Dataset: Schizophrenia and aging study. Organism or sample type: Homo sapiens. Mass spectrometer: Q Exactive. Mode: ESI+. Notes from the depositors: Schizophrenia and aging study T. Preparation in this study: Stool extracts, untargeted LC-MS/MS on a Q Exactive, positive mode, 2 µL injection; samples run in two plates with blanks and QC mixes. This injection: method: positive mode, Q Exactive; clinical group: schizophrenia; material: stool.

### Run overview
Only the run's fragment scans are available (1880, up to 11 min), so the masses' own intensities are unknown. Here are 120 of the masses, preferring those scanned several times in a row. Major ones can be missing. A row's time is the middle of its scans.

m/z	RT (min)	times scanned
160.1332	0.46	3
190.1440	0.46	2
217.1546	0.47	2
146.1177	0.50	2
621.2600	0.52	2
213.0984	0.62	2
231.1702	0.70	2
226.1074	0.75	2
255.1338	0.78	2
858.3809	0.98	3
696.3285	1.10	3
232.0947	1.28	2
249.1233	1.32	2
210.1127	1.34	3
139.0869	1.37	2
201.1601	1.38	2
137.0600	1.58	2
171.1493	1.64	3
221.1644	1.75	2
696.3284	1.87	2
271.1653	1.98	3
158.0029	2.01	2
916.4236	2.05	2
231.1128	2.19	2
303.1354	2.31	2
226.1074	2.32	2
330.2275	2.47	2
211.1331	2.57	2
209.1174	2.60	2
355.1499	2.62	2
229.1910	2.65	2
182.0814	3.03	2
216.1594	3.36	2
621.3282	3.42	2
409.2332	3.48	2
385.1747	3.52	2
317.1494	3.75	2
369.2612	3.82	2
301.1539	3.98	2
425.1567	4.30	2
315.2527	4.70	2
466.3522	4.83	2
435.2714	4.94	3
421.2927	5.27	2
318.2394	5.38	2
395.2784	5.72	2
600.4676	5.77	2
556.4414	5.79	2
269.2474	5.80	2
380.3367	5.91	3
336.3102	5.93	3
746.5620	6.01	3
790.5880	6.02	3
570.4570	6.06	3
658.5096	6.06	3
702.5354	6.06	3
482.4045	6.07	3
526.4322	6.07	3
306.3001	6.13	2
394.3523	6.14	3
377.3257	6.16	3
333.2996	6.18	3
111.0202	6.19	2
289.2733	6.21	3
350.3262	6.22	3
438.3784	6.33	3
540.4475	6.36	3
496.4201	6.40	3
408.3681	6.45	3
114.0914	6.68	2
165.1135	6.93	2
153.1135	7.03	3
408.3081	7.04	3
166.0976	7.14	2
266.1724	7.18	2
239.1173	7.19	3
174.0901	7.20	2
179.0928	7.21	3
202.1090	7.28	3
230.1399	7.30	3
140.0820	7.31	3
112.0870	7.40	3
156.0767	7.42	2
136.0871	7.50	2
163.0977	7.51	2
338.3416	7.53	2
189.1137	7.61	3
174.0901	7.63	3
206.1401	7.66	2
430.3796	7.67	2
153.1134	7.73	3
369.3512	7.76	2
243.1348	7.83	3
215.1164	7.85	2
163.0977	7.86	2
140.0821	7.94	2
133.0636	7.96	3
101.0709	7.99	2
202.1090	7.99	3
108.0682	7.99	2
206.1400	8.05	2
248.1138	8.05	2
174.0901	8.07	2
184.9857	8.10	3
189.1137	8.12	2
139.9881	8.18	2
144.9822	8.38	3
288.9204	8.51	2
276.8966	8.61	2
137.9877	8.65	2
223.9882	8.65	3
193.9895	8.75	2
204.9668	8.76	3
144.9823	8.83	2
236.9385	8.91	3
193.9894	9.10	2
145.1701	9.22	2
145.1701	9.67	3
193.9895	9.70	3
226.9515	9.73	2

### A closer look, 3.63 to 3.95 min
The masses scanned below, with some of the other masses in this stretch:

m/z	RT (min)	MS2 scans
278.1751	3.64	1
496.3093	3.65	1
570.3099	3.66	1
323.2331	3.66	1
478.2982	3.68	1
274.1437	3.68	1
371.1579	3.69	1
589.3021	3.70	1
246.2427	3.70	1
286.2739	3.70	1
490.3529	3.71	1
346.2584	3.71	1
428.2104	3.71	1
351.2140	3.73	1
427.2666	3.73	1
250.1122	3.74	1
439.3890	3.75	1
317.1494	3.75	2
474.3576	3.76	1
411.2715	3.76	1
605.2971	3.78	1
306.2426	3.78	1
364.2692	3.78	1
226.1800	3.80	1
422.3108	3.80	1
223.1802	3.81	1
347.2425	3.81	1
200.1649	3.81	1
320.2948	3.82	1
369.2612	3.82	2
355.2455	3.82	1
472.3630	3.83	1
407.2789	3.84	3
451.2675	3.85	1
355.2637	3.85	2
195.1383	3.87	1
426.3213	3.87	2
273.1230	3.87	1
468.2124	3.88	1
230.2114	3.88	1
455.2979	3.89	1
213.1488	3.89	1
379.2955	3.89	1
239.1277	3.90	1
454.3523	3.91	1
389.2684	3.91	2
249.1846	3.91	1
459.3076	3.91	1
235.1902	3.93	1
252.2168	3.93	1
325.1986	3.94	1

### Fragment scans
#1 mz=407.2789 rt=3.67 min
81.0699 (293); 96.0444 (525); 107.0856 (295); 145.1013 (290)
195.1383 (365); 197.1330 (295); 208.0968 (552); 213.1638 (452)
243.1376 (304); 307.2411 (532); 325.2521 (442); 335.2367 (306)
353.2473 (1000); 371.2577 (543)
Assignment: Losses from the precursor: 2 H2O to 371.2577, 3 H2O to 353.2473. Fragments with one fitting formula: 145.1013 C11H13+, 107.0856 C8H11+, 96.0444 C5H6NO+, 81.0699 C6H9+.

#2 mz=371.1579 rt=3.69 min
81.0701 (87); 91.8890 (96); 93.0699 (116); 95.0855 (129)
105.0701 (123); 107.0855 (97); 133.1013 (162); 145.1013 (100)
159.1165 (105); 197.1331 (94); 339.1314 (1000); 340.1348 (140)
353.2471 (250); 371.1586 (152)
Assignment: Losses from the precursor: CH4O to 339.1314. Fragments with one fitting formula: 159.1165 C12H15+, 145.1013 C11H13+, 133.1013 C10H13+, 107.0855 C8H11+, 105.0701 C8H9+, 95.0855 C7H11+, 93.0699 C7H9+, 81.0701 C6H9+.

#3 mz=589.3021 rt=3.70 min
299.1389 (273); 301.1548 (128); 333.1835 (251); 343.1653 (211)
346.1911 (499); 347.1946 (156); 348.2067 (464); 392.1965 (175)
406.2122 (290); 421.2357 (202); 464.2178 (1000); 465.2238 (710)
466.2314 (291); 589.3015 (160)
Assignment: Ion C33H41N4O6+, likely [M+H]+ of C33H40N4O6; structure open. (p = 0.85). Class: Tetrapyrroles and derivatives.
Annotated peaks: m/z 299.1389 C17H19N2O3+; m/z 301.1548 C17H21N2O3+; m/z 333.1835 C21H23N3O+•; m/z 343.1653 C19H23N2O4+; m/z 346.1911 C22H24N3O+; m/z 348.2067 C22H26N3O+; m/z 392.1965 C23H26N3O3+ loss of C10H15NO3; m/z 406.2122 C24H28N3O3+ loss of C9H13NO3; m/z 421.2357 C25H31N3O3+•; m/z 464.2178 C26H30N3O5+ loss of C7H11NO; m/z 589.3015 C33H41N4O6+ precursor
Candidates for C33H40N4O6 [M+H]+, with the chance of each: CC=C1C(=CC2=NC(=Cc3[nH]c(CC4NC(=O)C(CC)=C4C)c(C)c3CCC(=O)O)C(CCC(=O)O)=C2C)NC(=O)C1C (in silico) (13%); none of these (87%)

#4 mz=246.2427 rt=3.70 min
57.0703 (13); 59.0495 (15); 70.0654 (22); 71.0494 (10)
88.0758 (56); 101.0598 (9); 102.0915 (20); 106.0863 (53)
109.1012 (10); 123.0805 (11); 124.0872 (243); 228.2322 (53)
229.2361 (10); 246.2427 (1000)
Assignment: Ion formula C14H32NO2+; adduct and structure open.

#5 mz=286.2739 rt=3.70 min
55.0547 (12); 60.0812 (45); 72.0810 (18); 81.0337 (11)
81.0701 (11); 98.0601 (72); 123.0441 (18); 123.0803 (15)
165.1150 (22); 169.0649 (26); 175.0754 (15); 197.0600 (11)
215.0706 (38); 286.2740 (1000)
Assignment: Best ion formula, uncertain: C17H36NO2+. (p = 0.83).
Annotated peaks: m/z 55.0547 C4H7+; m/z 60.0812 C3H10N+; m/z 72.0810 C4H10N+; m/z 81.0337 C5H5O+; m/z 81.0701 C6H9+; m/z 98.0601 C5H8NO+; m/z 123.0803 C8H11O+; m/z 286.2740 C17H36NO2+ precursor

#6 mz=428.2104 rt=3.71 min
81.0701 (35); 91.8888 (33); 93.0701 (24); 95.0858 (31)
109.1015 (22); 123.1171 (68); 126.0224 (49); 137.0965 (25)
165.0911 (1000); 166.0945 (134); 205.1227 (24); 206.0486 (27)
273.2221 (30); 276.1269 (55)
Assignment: Ion formula C21H34NO6S+; adduct and structure open. (p = 1.00). Class: Benzopyrans.
Annotated peaks: m/z 123.1171 C9H15+; m/z 126.0224 C2H8NO3S+; m/z 165.0911 C10H13O2+; m/z 276.1269 C12H22NO4S+ loss of C9H12O2

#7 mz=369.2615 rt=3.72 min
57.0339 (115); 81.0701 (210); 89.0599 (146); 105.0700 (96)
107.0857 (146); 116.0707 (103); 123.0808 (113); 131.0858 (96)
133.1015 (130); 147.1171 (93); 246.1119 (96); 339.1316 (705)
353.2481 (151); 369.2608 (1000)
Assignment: Fragments with one fitting formula: 147.1171 C11H15+, 133.1015 C10H13+, 131.0858 C10H11+, 123.0808 C8H11O+, 116.0707 C5H10NO2+, 107.0857 C8H11+, 105.0700 C8H9+, 89.0599 C4H9O2+, 81.0701 C6H9+, 57.0339 C3H5O+.

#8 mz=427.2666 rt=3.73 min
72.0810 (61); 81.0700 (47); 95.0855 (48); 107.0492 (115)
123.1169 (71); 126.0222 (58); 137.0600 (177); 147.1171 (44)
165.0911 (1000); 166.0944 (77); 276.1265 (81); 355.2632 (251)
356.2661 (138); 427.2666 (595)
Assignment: Probably MG 18:1;O3, C21H40O7, as [M+Na]+. Another ion of the same compound would help confirm this. (p = 0.77).
Annotated peaks: m/z 81.0700 C6H9+; m/z 95.0855 C7H11+; m/z 107.0492 C7H7O+; m/z 123.1169 C9H15+; m/z 137.0600 C8H9O2+; m/z 147.1171 C11H15+; m/z 165.0911 C10H13O2+; m/z 427.2666 C21H40NaO7+ precursor

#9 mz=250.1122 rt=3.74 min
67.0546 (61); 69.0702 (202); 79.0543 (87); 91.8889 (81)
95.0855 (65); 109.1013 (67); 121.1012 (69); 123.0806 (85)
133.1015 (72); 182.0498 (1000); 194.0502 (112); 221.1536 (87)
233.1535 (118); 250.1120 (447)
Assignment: Ion C11H16N5S+, likely [M+H]+ of C11H15N5S; structure open. (p = 0.91).
Annotated peaks: m/z 67.0546 C5H7+ loss of C6H9N5S; m/z 69.0702 C5H9+ loss of C6H7N5S; m/z 79.0543 C6H7+ loss of C5H9N5S; m/z 95.0855 C7H11+ loss of C4H5N5S; m/z 109.1013 C8H13+ loss of C3H3N5S; m/z 182.0498 C6H8N5S+ loss of C5H8; m/z 194.0502 C7H8N5S+ loss of C4H8; m/z 250.1120 C11H16N5S+ precursor
Candidates for C11H15N5S [M+H]+, with the chance of each: N-(3-methylbut-2-enyl)-2-methylsulfanyl-7H-purin-6-amine, CSc1nc(NCC=C(C)C)c2[nH]cnc2n1 (52%); none of these (48%)

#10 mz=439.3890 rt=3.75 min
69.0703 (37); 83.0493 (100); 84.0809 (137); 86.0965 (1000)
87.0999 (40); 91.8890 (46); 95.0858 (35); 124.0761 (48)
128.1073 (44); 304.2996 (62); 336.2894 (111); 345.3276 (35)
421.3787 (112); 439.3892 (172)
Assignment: Ion formula C26H51N2O3+; adduct and structure open. (p = 0.99).
Annotated peaks: m/z 83.0493 C5H7O+; m/z 84.0809 C5H10N+; m/z 86.0965 C5H12N+; m/z 124.0761 C7H10NO+; m/z 128.1073 C7H14NO+; m/z 304.2996 C21H38N+ loss of C5H13NO3; m/z 336.2894 C21H38NO2+ loss of C5H13NO; m/z 421.3787 C26H49N2O2+ loss of H2O; m/z 439.3892 C26H51N2O3+ precursor

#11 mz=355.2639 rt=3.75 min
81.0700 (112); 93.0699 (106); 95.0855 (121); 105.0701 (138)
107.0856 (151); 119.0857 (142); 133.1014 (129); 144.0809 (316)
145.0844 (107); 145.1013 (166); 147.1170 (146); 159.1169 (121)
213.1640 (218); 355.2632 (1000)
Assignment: Ion C24H35O2+, likely [M+H-2H2O]+ of C24H38O4; structure open. (p = 0.93). Class: Steroids and steroid derivatives.
Annotated peaks: m/z 81.0700 C6H9+; m/z 93.0699 C7H9+; m/z 95.0855 C7H11+; m/z 105.0701 C8H9+; m/z 107.0856 C8H11+; m/z 119.0857 C9H11+; m/z 133.1014 C10H13+; m/z 145.1013 C11H13+; m/z 147.1170 C11H15+; m/z 159.1169 C12H15+ loss of C12H20O2; m/z 213.1640 C16H21+ loss of C8H14O2; m/z 355.2632 C24H35O2+ precursor

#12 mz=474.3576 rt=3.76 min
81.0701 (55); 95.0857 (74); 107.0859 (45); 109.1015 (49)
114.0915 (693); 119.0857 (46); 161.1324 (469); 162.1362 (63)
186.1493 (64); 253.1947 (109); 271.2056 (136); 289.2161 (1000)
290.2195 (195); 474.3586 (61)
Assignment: Ion formula C29H48NO4+; adduct and structure open. (p = 0.99). Class: Steroids and steroid derivatives.
Annotated peaks: m/z 81.0701 C6H9+; m/z 95.0857 C7H11+; m/z 107.0859 C8H11+; m/z 109.1015 C8H13+; m/z 114.0915 C6H12NO+; m/z 119.0857 C9H11+; m/z 161.1324 C12H17+; m/z 186.1493 C10H20NO2+; m/z 253.1947 C19H25+; m/z 271.2056 C19H27O+; m/z 289.2161 C19H29O2+ loss of C10H19NO2; m/z 474.3586 C29H48NO4+ precursor

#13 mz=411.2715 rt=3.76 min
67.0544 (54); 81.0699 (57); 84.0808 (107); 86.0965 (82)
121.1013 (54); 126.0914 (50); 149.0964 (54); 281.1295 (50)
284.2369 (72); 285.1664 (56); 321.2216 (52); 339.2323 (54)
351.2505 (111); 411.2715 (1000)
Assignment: Losses from the precursor: C2H4O2 to 351.2505. Fragments with one fitting formula: 149.0964 C10H13O+, 126.0914 C7H12NO+, 121.1013 C9H13+, 86.0965 C5H12N+, 84.0808 C5H10N+, 81.0699 C6H9+, 67.0544 C5H7+.

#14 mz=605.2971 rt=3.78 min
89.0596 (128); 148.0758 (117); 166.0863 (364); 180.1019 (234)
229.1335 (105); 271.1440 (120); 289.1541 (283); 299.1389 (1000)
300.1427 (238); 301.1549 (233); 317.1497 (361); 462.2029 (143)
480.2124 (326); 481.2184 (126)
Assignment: Ion C33H41N4O7+, likely [M+H]+ of C33H40N4O7; structure open. (p = 0.91). Class: Tetrapyrroles and derivatives.
Annotated peaks: m/z 148.0758 C9H10NO+; m/z 166.0863 C9H12NO2+; m/z 180.1019 C10H14NO2+; m/z 229.1335 C14H17N2O+; m/z 271.1440 C16H19N2O2+; m/z 289.1541 C16H21N2O3+; m/z 299.1389 C17H19N2O3+; m/z 301.1549 C17H21N2O3+; m/z 317.1497 C17H21N2O4+; m/z 462.2029 C26H28N3O5+ loss of C7H13NO2; m/z 480.2124 C26H30N3O6+ loss of C7H11NO

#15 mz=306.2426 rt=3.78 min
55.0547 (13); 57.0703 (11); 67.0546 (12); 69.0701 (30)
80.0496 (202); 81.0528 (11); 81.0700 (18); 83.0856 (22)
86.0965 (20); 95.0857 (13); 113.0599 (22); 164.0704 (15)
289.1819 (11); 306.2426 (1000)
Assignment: Ion formula C19H32NO2+; adduct and structure open. (p = 0.98).
Annotated peaks: m/z 55.0547 C4H7+; m/z 57.0703 C4H9+; m/z 67.0546 C5H7+; m/z 69.0701 C5H9+; m/z 80.0496 C5H6N+; m/z 81.0700 C6H9+; m/z 83.0856 C6H11+; m/z 86.0965 C5H12N+; m/z 95.0857 C7H11+; m/z 113.0599 C6H9O2+ loss of C13H23N; m/z 164.0704 C9H10NO2+ loss of C10H22; m/z 306.2426 C19H32NO2+ precursor

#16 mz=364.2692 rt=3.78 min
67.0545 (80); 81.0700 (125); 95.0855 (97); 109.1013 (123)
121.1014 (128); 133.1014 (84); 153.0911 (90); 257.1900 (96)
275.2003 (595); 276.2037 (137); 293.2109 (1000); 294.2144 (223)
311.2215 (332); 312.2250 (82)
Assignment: Ion C18H38NO6+, likely [M+NH4]+ of C18H34O6; structure open. (p = 0.97).
Annotated peaks: m/z 67.0545 C5H7+; m/z 81.0700 C6H9+; m/z 95.0855 C7H11+; m/z 109.1013 C8H13+; m/z 121.1014 C9H13+; m/z 133.1014 C10H13+; m/z 153.0911 C9H13O2+; m/z 275.2003 C18H27O2+; m/z 293.2109 C18H29O3+; m/z 311.2215 C18H31O4+ loss of 2 H2O + NH3
Candidates for C18H34O6 [M+NH4]+, with the chance of each: Phloionic acid, O=C(O)CCCCCCCC(O)C(O)CCCCCCCC(=O)O (46%); none of these (54%)

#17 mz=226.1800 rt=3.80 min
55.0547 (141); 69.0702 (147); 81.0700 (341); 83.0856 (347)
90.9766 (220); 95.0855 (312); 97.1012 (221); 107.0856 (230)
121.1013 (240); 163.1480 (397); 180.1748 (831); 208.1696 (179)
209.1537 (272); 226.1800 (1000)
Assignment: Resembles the [M+H-H2O]+ spectrum of FA 13:1;O2 (m/z 227.1642); the precursor differs by +HN -O. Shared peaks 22, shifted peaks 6. Ion formula C13H24NO2+. Most simply O replaced by NH (such as acid to amide), position undetermined. Treat the relationship as a lead only.
Annotated peaks: m/z 55.0547 C4H7+ loss of C9H17NO2; m/z 69.0702 C5H9+ loss of C8H15NO2; m/z 81.0700 C6H9+ loss of C7H15NO2; m/z 83.0856 C6H11+ loss of C7H13NO2; m/z 95.0855 C7H11+ loss of C6H13NO2; m/z 97.1012 C7H13+ loss of C6H11NO2; m/z 107.0856 C8H11+ loss of C5H13NO2; m/z 121.1013 C9H13+ loss of C4H11NO2; m/z 163.1480 C12H19+ loss of CH5NO2; m/z 180.1748 C12H22N+ loss of CH2O2; m/z 226.1800 C13H24NO2+ precursor

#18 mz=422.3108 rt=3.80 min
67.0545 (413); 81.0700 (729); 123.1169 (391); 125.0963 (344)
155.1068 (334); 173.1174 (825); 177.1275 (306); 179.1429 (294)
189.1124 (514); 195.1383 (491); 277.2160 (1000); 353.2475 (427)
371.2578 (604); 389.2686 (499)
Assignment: Elutes with scan 8, and together they fit one molecule, C21H40O7, as [M+Na]+ there and [M+NH4]+ here. Probably MG 18:1;O3, C21H40O7, as [M+NH4]+. (p = 0.83).
Annotated peaks: m/z 67.0545 C5H7+; m/z 81.0700 C6H9+; m/z 123.1169 C9H15+; m/z 125.0963 C8H13O+; m/z 155.1068 C9H15O2+; m/z 173.1174 C9H17O3+; m/z 177.1275 C12H17O+; m/z 179.1429 C12H19O+; m/z 189.1124 C9H17O4+; m/z 195.1383 C12H19O2+; m/z 277.2160 C18H29O2+

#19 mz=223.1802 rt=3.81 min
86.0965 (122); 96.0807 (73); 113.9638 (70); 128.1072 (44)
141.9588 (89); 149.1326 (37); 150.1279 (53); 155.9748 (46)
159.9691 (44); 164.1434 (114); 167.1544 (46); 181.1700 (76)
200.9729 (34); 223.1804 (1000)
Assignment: Ion C13H23N2O+, likely [M+H]+ of C13H22N2O; structure open. A better scan would help confirm this. (p = 0.76).
Annotated peaks: m/z 86.0965 C5H12N+ loss of C8H11NO; m/z 96.0807 C6H10N+ loss of C7H13NO; m/z 128.1072 C7H14NO+ loss of C6H9N; m/z 149.1326 C11H17+ loss of C2H6N2O; m/z 150.1279 C10H16N+ loss of C3H7NO; m/z 164.1434 C11H18N+ loss of C2H5NO; m/z 167.1544 C10H19N2+ loss of C3H4O; m/z 181.1700 C11H21N2+ loss of C2H2O; m/z 223.1804 C13H23N2O+ precursor

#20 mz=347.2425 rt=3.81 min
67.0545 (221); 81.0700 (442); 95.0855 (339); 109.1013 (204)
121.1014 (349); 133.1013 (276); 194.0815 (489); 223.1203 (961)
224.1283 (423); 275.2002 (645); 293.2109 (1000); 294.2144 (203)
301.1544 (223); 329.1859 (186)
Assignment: Appears at about the same time as scan 16, and together they fit one molecule, C18H34O6, as [M+NH4]+ there and [M+H]+ here. So this ion is probably C18H35O6+.
Annotated peaks: m/z 67.0545 C5H7+; m/z 81.0700 C6H9+; m/z 95.0855 C7H11+; m/z 109.1013 C8H13+; m/z 121.1014 C9H13+; m/z 133.1013 C10H13+; m/z 275.2002 C18H27O2+; m/z 293.2109 C18H29O3+ loss of 3 H2O
Candidates for C18H34O6 [M+H]+, with the chance of each: Phloionic acid, O=C(O)CCCCCCCC(O)C(O)CCCCCCCC(=O)O (23%); 13-(2,3-dihydroxycyclopentyl)-6,7-dihydroxytridecanoic acid, O=C(O)CCCCC(O)C(O)CCCCCCC1CCC(O)C1O (3%); none of these (74%)

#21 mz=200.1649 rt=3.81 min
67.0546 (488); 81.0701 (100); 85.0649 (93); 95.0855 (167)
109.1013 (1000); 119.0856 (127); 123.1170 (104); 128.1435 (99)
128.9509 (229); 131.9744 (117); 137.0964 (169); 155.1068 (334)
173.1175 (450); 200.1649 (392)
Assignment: Best ion formula, uncertain: C11H22NO2+. The call may need more than this one scan. (p = 0.72).
Annotated peaks: m/z 67.0546 C5H7+ loss of C6H15NO2; m/z 81.0701 C6H9+ loss of C5H13NO2; m/z 85.0649 C5H9O+ loss of C6H13NO; m/z 95.0855 C7H11+ loss of C4H11NO2; m/z 109.1013 C8H13+ loss of C3H9NO2; m/z 119.0856 C9H11+; m/z 123.1170 C9H15+ loss of C2H7NO2; m/z 137.0964 C9H13O+; m/z 155.1068 C9H15O2+ loss of C2H7N; m/z 200.1649 C11H22NO2+ precursor

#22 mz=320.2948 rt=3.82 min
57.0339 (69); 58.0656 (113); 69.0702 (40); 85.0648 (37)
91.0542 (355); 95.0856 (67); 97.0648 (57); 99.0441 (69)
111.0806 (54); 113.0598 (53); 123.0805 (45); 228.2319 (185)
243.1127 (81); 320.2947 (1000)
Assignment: Ion C21H38NO+, likely [M]+ of C21H38NO; structure open. (p = 0.89). Class: Benzene and substituted derivatives.
Annotated peaks: m/z 57.0339 C3H5O+; m/z 58.0656 C3H8N+; m/z 69.0702 C5H9+; m/z 85.0648 C5H9O+; m/z 91.0542 C7H7+; m/z 95.0856 C7H11+; m/z 97.0648 C6H9O+; m/z 111.0806 C7H11O+; m/z 123.0805 C8H11O+ loss of C13H27N; m/z 228.2319 C14H30NO+ loss of C7H8; m/z 320.2947 C21H38NO+ precursor
Candidates for C21H38NO [M]+, with the chance of each: benzyl-(12-hydroxydodecyl)-dimethylazanium, C[N+](C)(CCCCCCCCCCCCO)Cc1ccccc1 (45%); none of these (55%)

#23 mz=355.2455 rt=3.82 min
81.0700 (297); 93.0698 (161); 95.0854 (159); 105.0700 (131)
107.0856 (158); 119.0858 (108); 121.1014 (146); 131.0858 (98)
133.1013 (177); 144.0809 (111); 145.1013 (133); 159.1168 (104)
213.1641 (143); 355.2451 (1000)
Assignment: Fragments with one fitting formula: 159.1168 C12H15+, 145.1013 C11H13+, 144.0809 C10H10N+, 133.1013 C10H13+, 131.0858 C10H11+, 121.1014 C9H13+, 119.0858 C9H11+, 107.0856 C8H11+, 105.0700 C8H9+, 95.0854 C7H11+, 93.0698 C7H9+, 81.0700 C6H9+.

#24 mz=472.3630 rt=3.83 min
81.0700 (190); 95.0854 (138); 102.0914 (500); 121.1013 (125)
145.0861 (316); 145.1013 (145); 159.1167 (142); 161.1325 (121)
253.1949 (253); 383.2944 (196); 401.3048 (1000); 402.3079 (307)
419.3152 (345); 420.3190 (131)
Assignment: Best ion formula, uncertain: C26H50NO6+. (p = 0.88). Class: Steroids and steroid derivatives.
Annotated peaks: m/z 81.0700 C6H9+; m/z 95.0854 C7H11+; m/z 121.1013 C9H13+; m/z 145.0861 C7H13O3+; m/z 145.1013 C11H13+; m/z 159.1167 C12H15+; m/z 161.1325 C12H17+; m/z 253.1949 C19H25+; m/z 383.2944 C26H39O2+; m/z 401.3048 C26H41O3+; m/z 419.3152 C26H43O4+ loss of 2 H2O + NH3

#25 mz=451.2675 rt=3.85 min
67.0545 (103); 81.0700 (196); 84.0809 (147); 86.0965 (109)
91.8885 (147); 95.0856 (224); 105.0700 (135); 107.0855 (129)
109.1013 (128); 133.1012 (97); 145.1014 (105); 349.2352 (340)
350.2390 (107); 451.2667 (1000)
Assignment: Fragments with one fitting formula: 145.1014 C11H13+, 133.1012 C10H13+, 109.1013 C8H13+, 107.0855 C8H11+, 105.0700 C8H9+, 95.0856 C7H11+, 86.0965 C5H12N+, 84.0809 C5H10N+, 81.0700 C6H9+, 67.0545 C5H7+.

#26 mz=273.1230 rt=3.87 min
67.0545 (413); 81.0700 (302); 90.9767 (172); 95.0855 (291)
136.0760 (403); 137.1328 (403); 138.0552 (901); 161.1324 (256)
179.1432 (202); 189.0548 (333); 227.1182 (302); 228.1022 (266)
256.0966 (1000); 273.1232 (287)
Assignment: Ion formula C15H17N2O3+; adduct and structure open. (p = 0.99).
Annotated peaks: m/z 67.0545 C5H7+; m/z 81.0700 C6H9+ loss of C9H8N2O3; m/z 95.0855 C7H11+ loss of C8H6N2O3; m/z 136.0760 C8H10NO+ loss of C7H7NO2; m/z 138.0552 C7H8NO2+ loss of C8H9NO; m/z 161.1324 C12H17+ loss of C3N2O3; m/z 189.0548 C11H9O3+ loss of C4H8N2; m/z 227.1182 C14H15N2O+ loss of CH2O2; m/z 228.1022 C14H14NO2+ loss of CH3NO; m/z 256.0966 C15H14NO3+ loss of NH3; m/z 273.1232 C15H17N2O3+ precursor

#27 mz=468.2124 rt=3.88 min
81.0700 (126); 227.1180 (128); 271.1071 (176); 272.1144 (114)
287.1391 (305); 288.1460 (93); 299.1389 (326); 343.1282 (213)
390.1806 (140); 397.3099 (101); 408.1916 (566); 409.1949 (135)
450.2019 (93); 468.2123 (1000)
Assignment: Ion C25H30N3O6+, likely [M+H]+ of C25H29N3O6; structure open. (p = 0.93). Class: Tetrapyrroles and derivatives.
Annotated peaks: m/z 81.0700 C6H9+; m/z 227.1180 C14H15N2O+; m/z 271.1071 C15H15N2O3+ loss of C10H15NO3; m/z 287.1391 C16H19N2O3+ loss of C9H11NO3; m/z 288.1460 C16H20N2O3+•; m/z 299.1389 C17H19N2O3+ loss of C8H11NO3; m/z 343.1282 C18H19N2O5+ loss of C7H11NO; m/z 390.1806 C23H24N3O3+ loss of C2H6O3; m/z 408.1916 C23H26N3O4+ loss of C2H4O2; m/z 450.2019 C25H28N3O5+ loss of H2O; m/z 468.2123 C25H30N3O6+ precursor

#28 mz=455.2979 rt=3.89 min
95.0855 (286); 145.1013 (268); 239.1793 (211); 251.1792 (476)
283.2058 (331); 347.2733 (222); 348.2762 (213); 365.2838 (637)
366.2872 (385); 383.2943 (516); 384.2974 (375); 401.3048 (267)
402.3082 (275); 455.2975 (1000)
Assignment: Fragments with one fitting formula: 145.1013 C11H13+, 95.0855 C7H11+.

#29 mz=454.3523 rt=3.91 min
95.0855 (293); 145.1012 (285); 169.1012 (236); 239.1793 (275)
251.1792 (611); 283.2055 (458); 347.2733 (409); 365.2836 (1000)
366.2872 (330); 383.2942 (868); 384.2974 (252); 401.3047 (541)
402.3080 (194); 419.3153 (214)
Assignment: Ion C26H48NO5+, likely [M+NH4]+ of C26H44O5; structure open. (p = 0.90). Class: Steroids and steroid derivatives.
Annotated peaks: m/z 95.0855 C7H11+; m/z 145.1012 C11H13+; m/z 169.1012 C13H13+; m/z 239.1793 C18H23+; m/z 365.2836 C26H37O+; m/z 383.2942 C26H39O2+; m/z 401.3047 C26H41O3+ loss of 2 H2O + NH3; m/z 419.3153 C26H43O4+ loss of H2O + NH3

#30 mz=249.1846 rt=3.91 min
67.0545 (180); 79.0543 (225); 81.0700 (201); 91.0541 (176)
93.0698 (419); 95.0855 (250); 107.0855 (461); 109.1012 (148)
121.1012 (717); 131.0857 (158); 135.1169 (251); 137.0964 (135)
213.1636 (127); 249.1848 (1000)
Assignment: Ion formula C16H25O2+; adduct and structure open. (p = 1.00).
Annotated peaks: m/z 67.0545 C5H7+ loss of C11H18O2; m/z 79.0543 C6H7+ loss of C10H18O2; m/z 81.0700 C6H9+ loss of C10H16O2; m/z 91.0541 C7H7+ loss of C9H18O2; m/z 93.0698 C7H9+ loss of C9H16O2; m/z 95.0855 C7H11+ loss of C9H14O2; m/z 107.0855 C8H11+ loss of C8H14O2; m/z 109.1012 C8H13+ loss of C8H12O2; m/z 121.1012 C9H13+ loss of C7H12O2; m/z 131.0857 C10H11+ loss of C6H14O2; m/z 135.1169 C10H15+ loss of C6H10O2; m/z 137.0964 C9H13O+ loss of C7H12O; m/z 213.1636 C16H21+ loss of 2 H2O; m/z 249.1848 C16H25O2+ precursor

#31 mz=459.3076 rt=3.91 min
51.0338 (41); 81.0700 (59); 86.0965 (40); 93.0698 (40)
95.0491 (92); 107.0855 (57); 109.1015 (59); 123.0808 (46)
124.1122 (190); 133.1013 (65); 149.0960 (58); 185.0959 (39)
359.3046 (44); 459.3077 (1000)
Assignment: Comes out with scan 29, and together they fit one molecule, C26H44O5, as [M+NH4]+ there and [M+Na]+ here. Going by this scan only: Fragments with one fitting formula: 149.0960 C10H13O+, 133.1013 C10H13+, 124.1122 C8H14N+, 123.0808 C8H11O+, 109.1015 C8H13+, 107.0855 C8H11+, 95.0491 C6H7O+, 93.0698 C7H9+, 86.0965 C5H12N+, 81.0700 C6H9+. Tentative formulas, best first: C23H43N2O7+, score 0.09.

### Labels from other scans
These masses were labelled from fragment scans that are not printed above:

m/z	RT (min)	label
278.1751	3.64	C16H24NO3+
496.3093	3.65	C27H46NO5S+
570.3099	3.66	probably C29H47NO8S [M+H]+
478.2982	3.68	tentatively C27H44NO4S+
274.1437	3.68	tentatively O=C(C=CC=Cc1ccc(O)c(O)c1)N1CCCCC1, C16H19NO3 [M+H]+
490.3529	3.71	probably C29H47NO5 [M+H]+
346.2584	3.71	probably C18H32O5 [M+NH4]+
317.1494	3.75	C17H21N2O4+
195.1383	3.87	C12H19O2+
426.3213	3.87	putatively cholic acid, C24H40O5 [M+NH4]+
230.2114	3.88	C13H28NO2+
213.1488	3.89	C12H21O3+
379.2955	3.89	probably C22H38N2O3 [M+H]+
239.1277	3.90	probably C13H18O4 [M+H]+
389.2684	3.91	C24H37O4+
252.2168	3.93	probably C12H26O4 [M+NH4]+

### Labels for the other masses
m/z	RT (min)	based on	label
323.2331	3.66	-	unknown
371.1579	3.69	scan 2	unknown
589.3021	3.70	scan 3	probably C33H40N4O6 [M+H]+
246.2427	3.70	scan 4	probably C14H32NO2+
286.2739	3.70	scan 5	tentatively C17H36NO2+
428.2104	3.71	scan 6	C21H34NO6S+
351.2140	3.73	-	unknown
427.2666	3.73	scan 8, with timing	probably [M+Na]+ of the molecule that gives 422.3108 (likely MG 18:1;O3)
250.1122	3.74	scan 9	probably C11H15N5S [M+H]+
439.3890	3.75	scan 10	C26H51N2O3+
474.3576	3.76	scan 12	C29H48NO4+
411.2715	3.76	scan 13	unknown
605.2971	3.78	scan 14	probably C33H40N4O7 [M+H]+
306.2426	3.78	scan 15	C19H32NO2+
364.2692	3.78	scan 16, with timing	probably [M+NH4]+ of the molecule that gives 347.2425 (C18H34O6)
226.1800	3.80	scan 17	C13H24NO2+
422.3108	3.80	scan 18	likely MG 18:1;O3, C21H40O7 [M+NH4]+
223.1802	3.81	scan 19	probably C13H22N2O [M+H]+
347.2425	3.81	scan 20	probably C18H34O6 [M+H]+
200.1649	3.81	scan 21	tentatively C11H22NO2+
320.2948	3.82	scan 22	probably C21H38NO [M]+
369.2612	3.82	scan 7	unknown
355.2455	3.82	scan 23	unknown
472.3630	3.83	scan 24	tentatively C26H50NO6+
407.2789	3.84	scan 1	unknown
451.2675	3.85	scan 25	unknown
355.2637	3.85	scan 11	probably C24H38O4 [M+H-2H2O]+
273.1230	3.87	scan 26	C15H17N2O3+
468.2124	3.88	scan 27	probably C25H29N3O6 [M+H]+
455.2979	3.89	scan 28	unknown
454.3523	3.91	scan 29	probably C26H44O5 [M+NH4]+
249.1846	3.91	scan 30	C16H25O2+
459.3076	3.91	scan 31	unknown
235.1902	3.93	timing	probably [M+H]+ of the molecule that gives 252.2168 (C12H26O4)
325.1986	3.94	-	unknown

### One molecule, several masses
- At 3.80 min, 2 masses probably come from one molecule, likely MG 18:1;O3 (C21H40O7): 422.3108 [M+NH4]+ and 427.2666 [M+Na]+.
- At 3.81 min, 2 masses probably come from one molecule, C18H34O6: 347.2425 [M+H]+ and 364.2692 [M+NH4]+.
- At 3.93 min, 2 masses probably come from one molecule, C12H26O4: 252.2168 [M+NH4]+ and 235.1902 [M+H]+.